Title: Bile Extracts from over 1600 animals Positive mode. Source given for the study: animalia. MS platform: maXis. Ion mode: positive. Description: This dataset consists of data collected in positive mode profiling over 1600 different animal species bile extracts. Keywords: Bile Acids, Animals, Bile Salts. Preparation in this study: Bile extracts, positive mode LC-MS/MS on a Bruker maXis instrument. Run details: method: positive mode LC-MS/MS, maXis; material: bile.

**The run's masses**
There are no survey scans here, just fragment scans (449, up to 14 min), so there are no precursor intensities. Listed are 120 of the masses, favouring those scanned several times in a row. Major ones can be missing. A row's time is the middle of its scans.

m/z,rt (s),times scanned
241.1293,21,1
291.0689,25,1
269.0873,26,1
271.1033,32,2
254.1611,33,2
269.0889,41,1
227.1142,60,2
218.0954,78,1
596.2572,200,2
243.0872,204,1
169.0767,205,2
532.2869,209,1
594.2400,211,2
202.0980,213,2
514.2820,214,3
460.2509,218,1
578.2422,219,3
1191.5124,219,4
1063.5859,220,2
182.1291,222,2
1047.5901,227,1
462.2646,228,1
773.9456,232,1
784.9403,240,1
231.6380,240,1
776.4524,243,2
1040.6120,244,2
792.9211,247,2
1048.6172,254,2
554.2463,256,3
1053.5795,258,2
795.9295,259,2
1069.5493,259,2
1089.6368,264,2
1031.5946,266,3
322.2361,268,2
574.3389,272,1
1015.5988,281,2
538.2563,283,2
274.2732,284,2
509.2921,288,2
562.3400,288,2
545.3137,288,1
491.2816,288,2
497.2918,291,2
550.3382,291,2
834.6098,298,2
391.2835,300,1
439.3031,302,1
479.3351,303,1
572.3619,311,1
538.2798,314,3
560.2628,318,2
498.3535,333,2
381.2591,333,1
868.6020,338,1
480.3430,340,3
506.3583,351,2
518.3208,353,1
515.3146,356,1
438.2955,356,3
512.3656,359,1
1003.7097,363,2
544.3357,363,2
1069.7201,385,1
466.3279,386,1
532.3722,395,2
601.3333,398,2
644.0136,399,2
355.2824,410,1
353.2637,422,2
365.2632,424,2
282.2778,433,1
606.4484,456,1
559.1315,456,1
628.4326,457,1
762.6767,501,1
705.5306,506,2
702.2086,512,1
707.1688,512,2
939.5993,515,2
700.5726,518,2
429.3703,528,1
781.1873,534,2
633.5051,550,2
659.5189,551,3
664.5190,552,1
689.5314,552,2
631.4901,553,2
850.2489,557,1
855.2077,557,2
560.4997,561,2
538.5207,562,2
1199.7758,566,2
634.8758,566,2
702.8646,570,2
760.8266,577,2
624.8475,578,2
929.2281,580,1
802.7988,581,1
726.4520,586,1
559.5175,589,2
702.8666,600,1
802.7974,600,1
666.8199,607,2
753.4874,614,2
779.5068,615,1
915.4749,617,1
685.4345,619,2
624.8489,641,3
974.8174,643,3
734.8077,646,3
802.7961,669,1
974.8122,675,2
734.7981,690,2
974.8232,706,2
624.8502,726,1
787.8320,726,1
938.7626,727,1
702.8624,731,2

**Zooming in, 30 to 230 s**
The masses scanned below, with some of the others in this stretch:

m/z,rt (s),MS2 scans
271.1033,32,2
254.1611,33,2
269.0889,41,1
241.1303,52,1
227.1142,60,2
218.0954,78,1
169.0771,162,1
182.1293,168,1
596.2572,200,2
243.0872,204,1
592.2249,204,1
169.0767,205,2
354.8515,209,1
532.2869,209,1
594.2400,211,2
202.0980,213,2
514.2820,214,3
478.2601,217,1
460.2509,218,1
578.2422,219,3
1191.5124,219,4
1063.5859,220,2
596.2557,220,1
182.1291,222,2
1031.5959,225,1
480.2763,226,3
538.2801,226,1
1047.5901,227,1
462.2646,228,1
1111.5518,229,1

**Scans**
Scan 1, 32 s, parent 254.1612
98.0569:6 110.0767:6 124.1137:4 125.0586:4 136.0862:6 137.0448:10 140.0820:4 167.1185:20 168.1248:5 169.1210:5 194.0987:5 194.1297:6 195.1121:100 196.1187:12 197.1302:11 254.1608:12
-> [M+H]+ of C11H19N5O2; a weak lead is Verpacamide A, NC(N)=NCCCC1NC(=O)C2CCCN2C1=O or something close to it. A better scan would help confirm this.

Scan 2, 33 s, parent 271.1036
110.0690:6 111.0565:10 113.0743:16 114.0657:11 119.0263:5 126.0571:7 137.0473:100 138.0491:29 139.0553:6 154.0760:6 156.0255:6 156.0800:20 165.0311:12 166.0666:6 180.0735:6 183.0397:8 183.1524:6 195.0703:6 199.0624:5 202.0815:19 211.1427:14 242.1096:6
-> Likely formula C10H14N4O5 ([M+H]+, ion C10H15N4O5+). A better scan would help confirm this.

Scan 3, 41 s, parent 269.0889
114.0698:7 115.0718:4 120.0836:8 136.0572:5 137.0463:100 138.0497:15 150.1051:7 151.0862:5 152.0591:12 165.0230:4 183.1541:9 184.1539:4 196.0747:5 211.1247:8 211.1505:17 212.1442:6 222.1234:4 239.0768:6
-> [M+H]+ of C10H12N4O5, probably Inosine, O=c1nc[nH]c2c1ncn2C1OC(CO)C(O)C1O. A better scan would help confirm this.
Structure candidates for C10H12N4O5 [M+H]+, most likely first:
  Inosine, O=c1nc[nH]c2c1ncn2C1OC(CO)C(O)C1O 0.84
  not listed 0.16

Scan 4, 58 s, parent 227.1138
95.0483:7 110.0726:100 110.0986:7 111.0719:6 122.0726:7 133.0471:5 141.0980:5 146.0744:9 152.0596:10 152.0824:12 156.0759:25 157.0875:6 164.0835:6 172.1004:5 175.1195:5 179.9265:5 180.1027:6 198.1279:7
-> Fragment formulas: 156.0759 C6H10N3O2+, 152.0824 C7H10N3O+. Formula C9H14N4O3, ion [M+H]+. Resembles Carnosine (NCCC(O)=NC(Cc1cnc[nH]1)C(=O)O) but not peak for peak; possibly an isomer.

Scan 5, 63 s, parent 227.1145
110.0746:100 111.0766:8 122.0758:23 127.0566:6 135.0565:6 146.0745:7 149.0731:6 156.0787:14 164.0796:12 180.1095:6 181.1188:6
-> Composition C9H15N4O3+; not identified further. A better scan would help confirm this. Much of the strong signal is not assigned to this ion.

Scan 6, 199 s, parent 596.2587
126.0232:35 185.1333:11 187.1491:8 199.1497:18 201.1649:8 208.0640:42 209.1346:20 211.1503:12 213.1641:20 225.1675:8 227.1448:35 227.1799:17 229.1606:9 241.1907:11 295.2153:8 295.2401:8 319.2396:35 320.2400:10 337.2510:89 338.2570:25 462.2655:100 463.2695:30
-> [M+H]+ of C26H45NO10S2; a weak lead is 3-Sulfocholyltaurine, CC(CCC(=O)NCCS(=O)(=O)O)C1CCC2C3C(O)CC4CC(OS(=O)(=O)O)CCC4(C)C3CC(O)C12C or something close to it. Class: Steroids and steroid derivatives.
Structure candidates for C26H45NO10S2 [M+H]+, most likely first:
  3-Sulfocholyltaurine, CC(CCC(=O)NCCS(=O)(=O)O)C1CCC2C3C(O)CC4CC(OS(=O)(=O)O)CCC4(C)C3CC(O)C12C 0.40
  CC(CCC(=O)NCCS(=O)(=O)O)C1CCC2C3C(OS(=O)(=O)O)CC4CC(O)CCC4(C)C3CC(O)C12C 0.13
  CC(CCC(=O)NCCS(=O)(=O)O)C1CCC2C3C(OS(=O)(=O)O)C(O)C4CC(O)CCC4(C)C3CCC12C 0.06
  not listed 0.41

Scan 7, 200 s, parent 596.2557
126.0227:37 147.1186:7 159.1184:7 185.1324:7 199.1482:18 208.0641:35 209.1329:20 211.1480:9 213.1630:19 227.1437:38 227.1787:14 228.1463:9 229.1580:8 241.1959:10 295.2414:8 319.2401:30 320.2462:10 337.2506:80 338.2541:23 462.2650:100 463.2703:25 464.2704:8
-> Assigned product ions: 337.2506 C24H33O+, 227.1437 C16H19O+, 126.0227 C2H8NO3S+. [M+H]+ of C26H45NO10S2; a weak lead is 3-Sulfocholyltaurine, CC(CCC(=O)NCCS(=O)(=O)O)C1CCC2C3C(O)CC4CC(OS(=O)(=O)O)CCC4(C)C3CC(O)C12C or something close to it. Class: Steroids and steroid derivatives.
Structure candidates for C26H45NO10S2 [M+H]+, most likely first:
  3-Sulfocholyltaurine, CC(CCC(=O)NCCS(=O)(=O)O)C1CCC2C3C(O)CC4CC(OS(=O)(=O)O)CCC4(C)C3CC(O)C12C 0.40
  CC(CCC(=O)NCCS(=O)(=O)O)C1CCC2C3C(OS(=O)(=O)O)CC4CC(O)CCC4(C)C3CC(O)C12C 0.13
  CC(CCC(=O)NCCS(=O)(=O)O)C1CCC2C3C(OS(=O)(=O)O)C(O)C4CC(O)CCC4(C)C3CCC12C 0.06
  not listed 0.41

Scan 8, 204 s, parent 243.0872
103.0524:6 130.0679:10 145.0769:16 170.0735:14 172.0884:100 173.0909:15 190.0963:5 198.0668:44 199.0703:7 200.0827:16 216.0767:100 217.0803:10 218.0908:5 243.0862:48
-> Fragments: 216.0767 C11H10N3O2+, 200.0827 C11H10N3O+, 198.0668 C11H8N3O+, 172.0884 C10H10N3+, 145.0769 C9H9N2+. Putatively lumichrome (C12H10N4O2, [M+H]+): O=c1[nH]c(=O)c2nc3cc(C)c(C)cc3nc2[nH]1. Class: Organoheterocyclic compounds / Pteridines and derivatives.

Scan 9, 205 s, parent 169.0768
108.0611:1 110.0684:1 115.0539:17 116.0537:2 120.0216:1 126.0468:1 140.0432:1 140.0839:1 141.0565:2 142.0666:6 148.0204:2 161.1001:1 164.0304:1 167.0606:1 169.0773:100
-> Assigned product ions: 142.0666 C10H8N+, 115.0539 C9H7+. [M+H]+ of C11H8N2; best candidate, uncertain: Norharman, c1ccc2c(c1)[nH]c1cnccc12. Class: Indoles and derivatives.
Structure candidates for C11H8N2 [M+H]+, most likely first:
  Norharman, c1ccc2c(c1)[nH]c1cnccc12 0.60
  Carboline, c1ccc2c(c1)[nH]c1ncccc12 0.04
  not listed 0.36

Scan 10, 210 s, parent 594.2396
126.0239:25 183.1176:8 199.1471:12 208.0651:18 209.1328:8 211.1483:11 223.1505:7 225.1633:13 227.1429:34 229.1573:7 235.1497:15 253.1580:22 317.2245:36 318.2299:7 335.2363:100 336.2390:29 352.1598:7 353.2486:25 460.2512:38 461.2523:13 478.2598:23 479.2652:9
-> Composition C26H44NO10S2+; not identified further. Class: Steroids and steroid derivatives.

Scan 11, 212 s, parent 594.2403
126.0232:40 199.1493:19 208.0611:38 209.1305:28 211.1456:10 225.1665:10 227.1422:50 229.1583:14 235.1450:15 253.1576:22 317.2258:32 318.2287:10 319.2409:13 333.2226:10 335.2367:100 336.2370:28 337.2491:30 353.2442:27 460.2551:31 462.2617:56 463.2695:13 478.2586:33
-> Assigned ions: 317.2258 C24H29+, 227.1422 C16H19O+, 208.0611 C10H10NO4+, 126.0232 C2H8NO3S+. Best ion formula, uncertain: C26H44NO10S2+.

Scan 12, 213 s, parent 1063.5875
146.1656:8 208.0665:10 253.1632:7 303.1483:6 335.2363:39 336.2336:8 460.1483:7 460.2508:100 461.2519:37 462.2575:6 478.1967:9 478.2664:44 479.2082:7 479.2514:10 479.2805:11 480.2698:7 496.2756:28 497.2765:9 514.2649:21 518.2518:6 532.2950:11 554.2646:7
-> Likely formula C26H45NO8S ([2M+H]+, ion C52H91N2O16S2+). Another ion of the same compound would help confirm this.

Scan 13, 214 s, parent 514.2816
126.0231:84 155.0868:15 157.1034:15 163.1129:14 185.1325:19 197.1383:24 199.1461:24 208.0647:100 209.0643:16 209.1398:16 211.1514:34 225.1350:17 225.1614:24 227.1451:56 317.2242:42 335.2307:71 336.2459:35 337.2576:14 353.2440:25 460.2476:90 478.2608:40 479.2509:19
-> Composition C26H44NO7S+; not identified further. Class: Steroids and steroid derivatives.
Structure candidates for C26H43NO7S [M+H]+, most likely first:
  7-oxo-taurodeoxycholate, CC(CCC(=O)NCCS(=O)(=O)O)C1CCC2C3C(=O)CC4CC(O)CCC4(C)C3CC(O)C12C 0.14
  not listed 0.86

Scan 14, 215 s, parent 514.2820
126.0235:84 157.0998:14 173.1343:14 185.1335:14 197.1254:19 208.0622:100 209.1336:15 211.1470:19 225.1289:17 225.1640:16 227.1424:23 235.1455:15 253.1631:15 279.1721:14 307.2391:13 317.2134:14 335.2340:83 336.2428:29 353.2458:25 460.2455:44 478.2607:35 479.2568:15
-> Composition C26H44NO7S+; not identified further.

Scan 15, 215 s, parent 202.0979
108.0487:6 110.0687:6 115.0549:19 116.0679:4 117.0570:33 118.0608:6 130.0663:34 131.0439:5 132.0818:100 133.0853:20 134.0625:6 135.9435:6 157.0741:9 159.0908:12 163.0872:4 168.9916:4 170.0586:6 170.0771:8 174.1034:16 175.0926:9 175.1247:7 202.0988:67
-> Composition C11H12N3O+; not identified further.

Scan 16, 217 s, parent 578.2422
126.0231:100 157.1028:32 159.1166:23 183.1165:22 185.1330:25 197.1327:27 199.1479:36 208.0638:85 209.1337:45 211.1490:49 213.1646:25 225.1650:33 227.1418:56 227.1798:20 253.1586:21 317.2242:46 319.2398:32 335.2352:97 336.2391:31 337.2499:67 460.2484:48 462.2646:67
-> Fragments: 335.2352 C24H31O+, 208.0638 C7H14NO4S+, 126.0231 C2H8NO3S+. Best ion formula, uncertain: C26H44NO9S2+.
Structure candidates for C26H45NO10S2 [M+H-H2O]+, most likely first:
  3-Sulfocholyltaurine, CC(CCC(=O)NCCS(=O)(=O)O)C1CCC2C3C(O)CC4CC(OS(=O)(=O)O)CCC4(C)C3CC(O)C12C 0.11
  not listed 0.89

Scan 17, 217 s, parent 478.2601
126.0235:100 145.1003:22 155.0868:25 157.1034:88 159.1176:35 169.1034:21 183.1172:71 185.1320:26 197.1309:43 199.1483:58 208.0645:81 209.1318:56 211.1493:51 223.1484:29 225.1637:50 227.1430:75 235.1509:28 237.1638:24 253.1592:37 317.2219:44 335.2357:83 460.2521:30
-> Composition C26H40NO5S+; not identified further. Class: Steroids and steroid derivatives.

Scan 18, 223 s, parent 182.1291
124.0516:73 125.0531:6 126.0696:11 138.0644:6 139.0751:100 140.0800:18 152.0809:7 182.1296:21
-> Likely formula C9H15N3O ([M+H]+, ion C9H16N3O+). A better scan would help confirm this.

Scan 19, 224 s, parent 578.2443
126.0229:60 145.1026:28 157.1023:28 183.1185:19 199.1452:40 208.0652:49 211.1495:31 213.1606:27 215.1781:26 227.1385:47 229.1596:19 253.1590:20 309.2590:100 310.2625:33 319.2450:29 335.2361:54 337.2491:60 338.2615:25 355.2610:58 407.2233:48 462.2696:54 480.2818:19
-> Likely formula C26H43NO9S2 ([M+H]+, ion C26H44NO9S2+). Class: Steroids and steroid derivatives. A better scan would help confirm this.
Structure candidates for C26H43NO9S2 [M+H]+, most likely first:
  CC(CCC(=O)NCCS(=O)(=O)O)C1CCC2C3CCC4CC(OS(=O)(=O)O)CCC4(C)C3CC(=O)C12C (in silico) 0.12
  not listed 0.88

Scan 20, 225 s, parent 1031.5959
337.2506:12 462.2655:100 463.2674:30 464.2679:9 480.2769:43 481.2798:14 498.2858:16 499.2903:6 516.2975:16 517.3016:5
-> Composition C52H91N2O14S2+; not identified further. Class: Steroids and steroid derivatives.

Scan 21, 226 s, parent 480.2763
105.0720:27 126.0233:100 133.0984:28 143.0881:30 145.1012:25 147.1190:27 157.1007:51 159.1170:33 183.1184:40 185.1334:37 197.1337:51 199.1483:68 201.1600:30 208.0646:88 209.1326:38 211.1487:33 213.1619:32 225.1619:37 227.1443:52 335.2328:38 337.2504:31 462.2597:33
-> Assigned product ions: 208.0646 C7H14NO4S+, 126.0233 C2H8NO3S+. Best ion formula, uncertain: C26H42NO5S+. Class: Steroids and steroid derivatives.

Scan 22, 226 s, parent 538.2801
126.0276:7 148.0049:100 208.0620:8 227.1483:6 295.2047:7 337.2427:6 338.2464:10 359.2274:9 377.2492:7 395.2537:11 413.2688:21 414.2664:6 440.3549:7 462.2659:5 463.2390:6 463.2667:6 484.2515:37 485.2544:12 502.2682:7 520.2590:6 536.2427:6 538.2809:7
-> Assigned product ions: 359.2274 C19H35O4S+, 337.2427 C17H37O4S+, 227.1483 C13H23OS+. Likely Taurocholic acid, CC(CCC(=O)NCCS(=O)(=O)O)C1CCC2C3C(O)CC4CC(O)CCC4(C)C3CC(O)C12C or a close isomer (C26H45NO7S, [M+Na]+). Class: Steroids and steroid derivatives.
Structure candidates for C26H45NO7S [M+Na]+, most likely first:
  Taurocholic acid, CC(CCC(=O)NCCS(=O)(=O)O)C1CCC2C3C(O)CC4CC(O)CCC4(C)C3CC(O)C12C 0.20
  CC(CCC(=O)NCCS(=O)(=O)O)C1CCC2C3C(O)CC4CC(O)CCC4(C)C3(O)CCC12C 0.08
  CC(CCC(=O)NCCS(=O)(=O)O)C1CCC2C3(O)CCC4CC(O)CCC4(C)C3CC(O)C12C 0.08
  CC(CCC(=O)NCCS(=O)(=O)O)C1CCC2C3C(O)CC4CC(O)CCC4(C)C3C(O)CC12C 0.07
  not listed 0.57

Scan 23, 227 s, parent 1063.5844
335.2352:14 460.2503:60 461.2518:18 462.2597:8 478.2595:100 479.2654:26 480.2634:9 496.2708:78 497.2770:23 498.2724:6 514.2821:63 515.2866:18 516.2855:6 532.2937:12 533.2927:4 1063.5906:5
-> Composition C52H91N2O16S2+; not identified further. Class: Steroids and steroid derivatives.

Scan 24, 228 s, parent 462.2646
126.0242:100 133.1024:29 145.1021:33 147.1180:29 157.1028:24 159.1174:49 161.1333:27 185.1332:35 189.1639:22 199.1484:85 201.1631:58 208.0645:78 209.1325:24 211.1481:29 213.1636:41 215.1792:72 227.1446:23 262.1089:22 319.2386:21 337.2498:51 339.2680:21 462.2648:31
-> Best ion formula, uncertain: C26H40NO4S+.

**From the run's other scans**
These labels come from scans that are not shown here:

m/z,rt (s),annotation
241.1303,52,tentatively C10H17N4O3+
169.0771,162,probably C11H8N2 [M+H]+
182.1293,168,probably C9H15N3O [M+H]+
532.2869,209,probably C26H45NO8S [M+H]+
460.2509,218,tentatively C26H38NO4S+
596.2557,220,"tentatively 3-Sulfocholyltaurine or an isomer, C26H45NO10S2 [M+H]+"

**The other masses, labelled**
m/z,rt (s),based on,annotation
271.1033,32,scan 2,probably C10H14N4O5 [M+H]+
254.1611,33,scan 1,"tentatively Verpacamide A or an isomer, C11H19N5O2 [M+H]+"
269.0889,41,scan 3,"likely Inosine, C10H12N4O5 [M+H]+"
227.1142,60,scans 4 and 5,"tentatively Carnosine or an isomer, C9H14N4O3 [M+H]+"
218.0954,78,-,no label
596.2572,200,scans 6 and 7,"tentatively 3-Sulfocholyltaurine or an isomer, C26H45NO10S2 [M+H]+"
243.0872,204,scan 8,"putatively lumichrome, C12H10N4O2 [M+H]+"
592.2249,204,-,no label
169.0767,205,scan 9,"tentatively Norharman, C11H8N2 [M+H]+"
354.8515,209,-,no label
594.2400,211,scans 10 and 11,C26H44NO10S2+
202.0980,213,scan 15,C11H12N3O+
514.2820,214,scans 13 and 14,C26H44NO7S+
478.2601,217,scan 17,C26H40NO5S+
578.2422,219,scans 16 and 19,probably C26H43NO9S2 [M+H]+
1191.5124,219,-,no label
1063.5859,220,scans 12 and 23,probably C26H45NO8S [2M+H]+
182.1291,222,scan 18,probably C9H15N3O [M+H]+
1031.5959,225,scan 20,C52H91N2O14S2+
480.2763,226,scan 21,tentatively C26H42NO5S+
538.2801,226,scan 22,"likely Taurocholic acid or an isomer, C26H45NO7S [M+Na]+"
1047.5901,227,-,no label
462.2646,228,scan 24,tentatively C26H40NO4S+
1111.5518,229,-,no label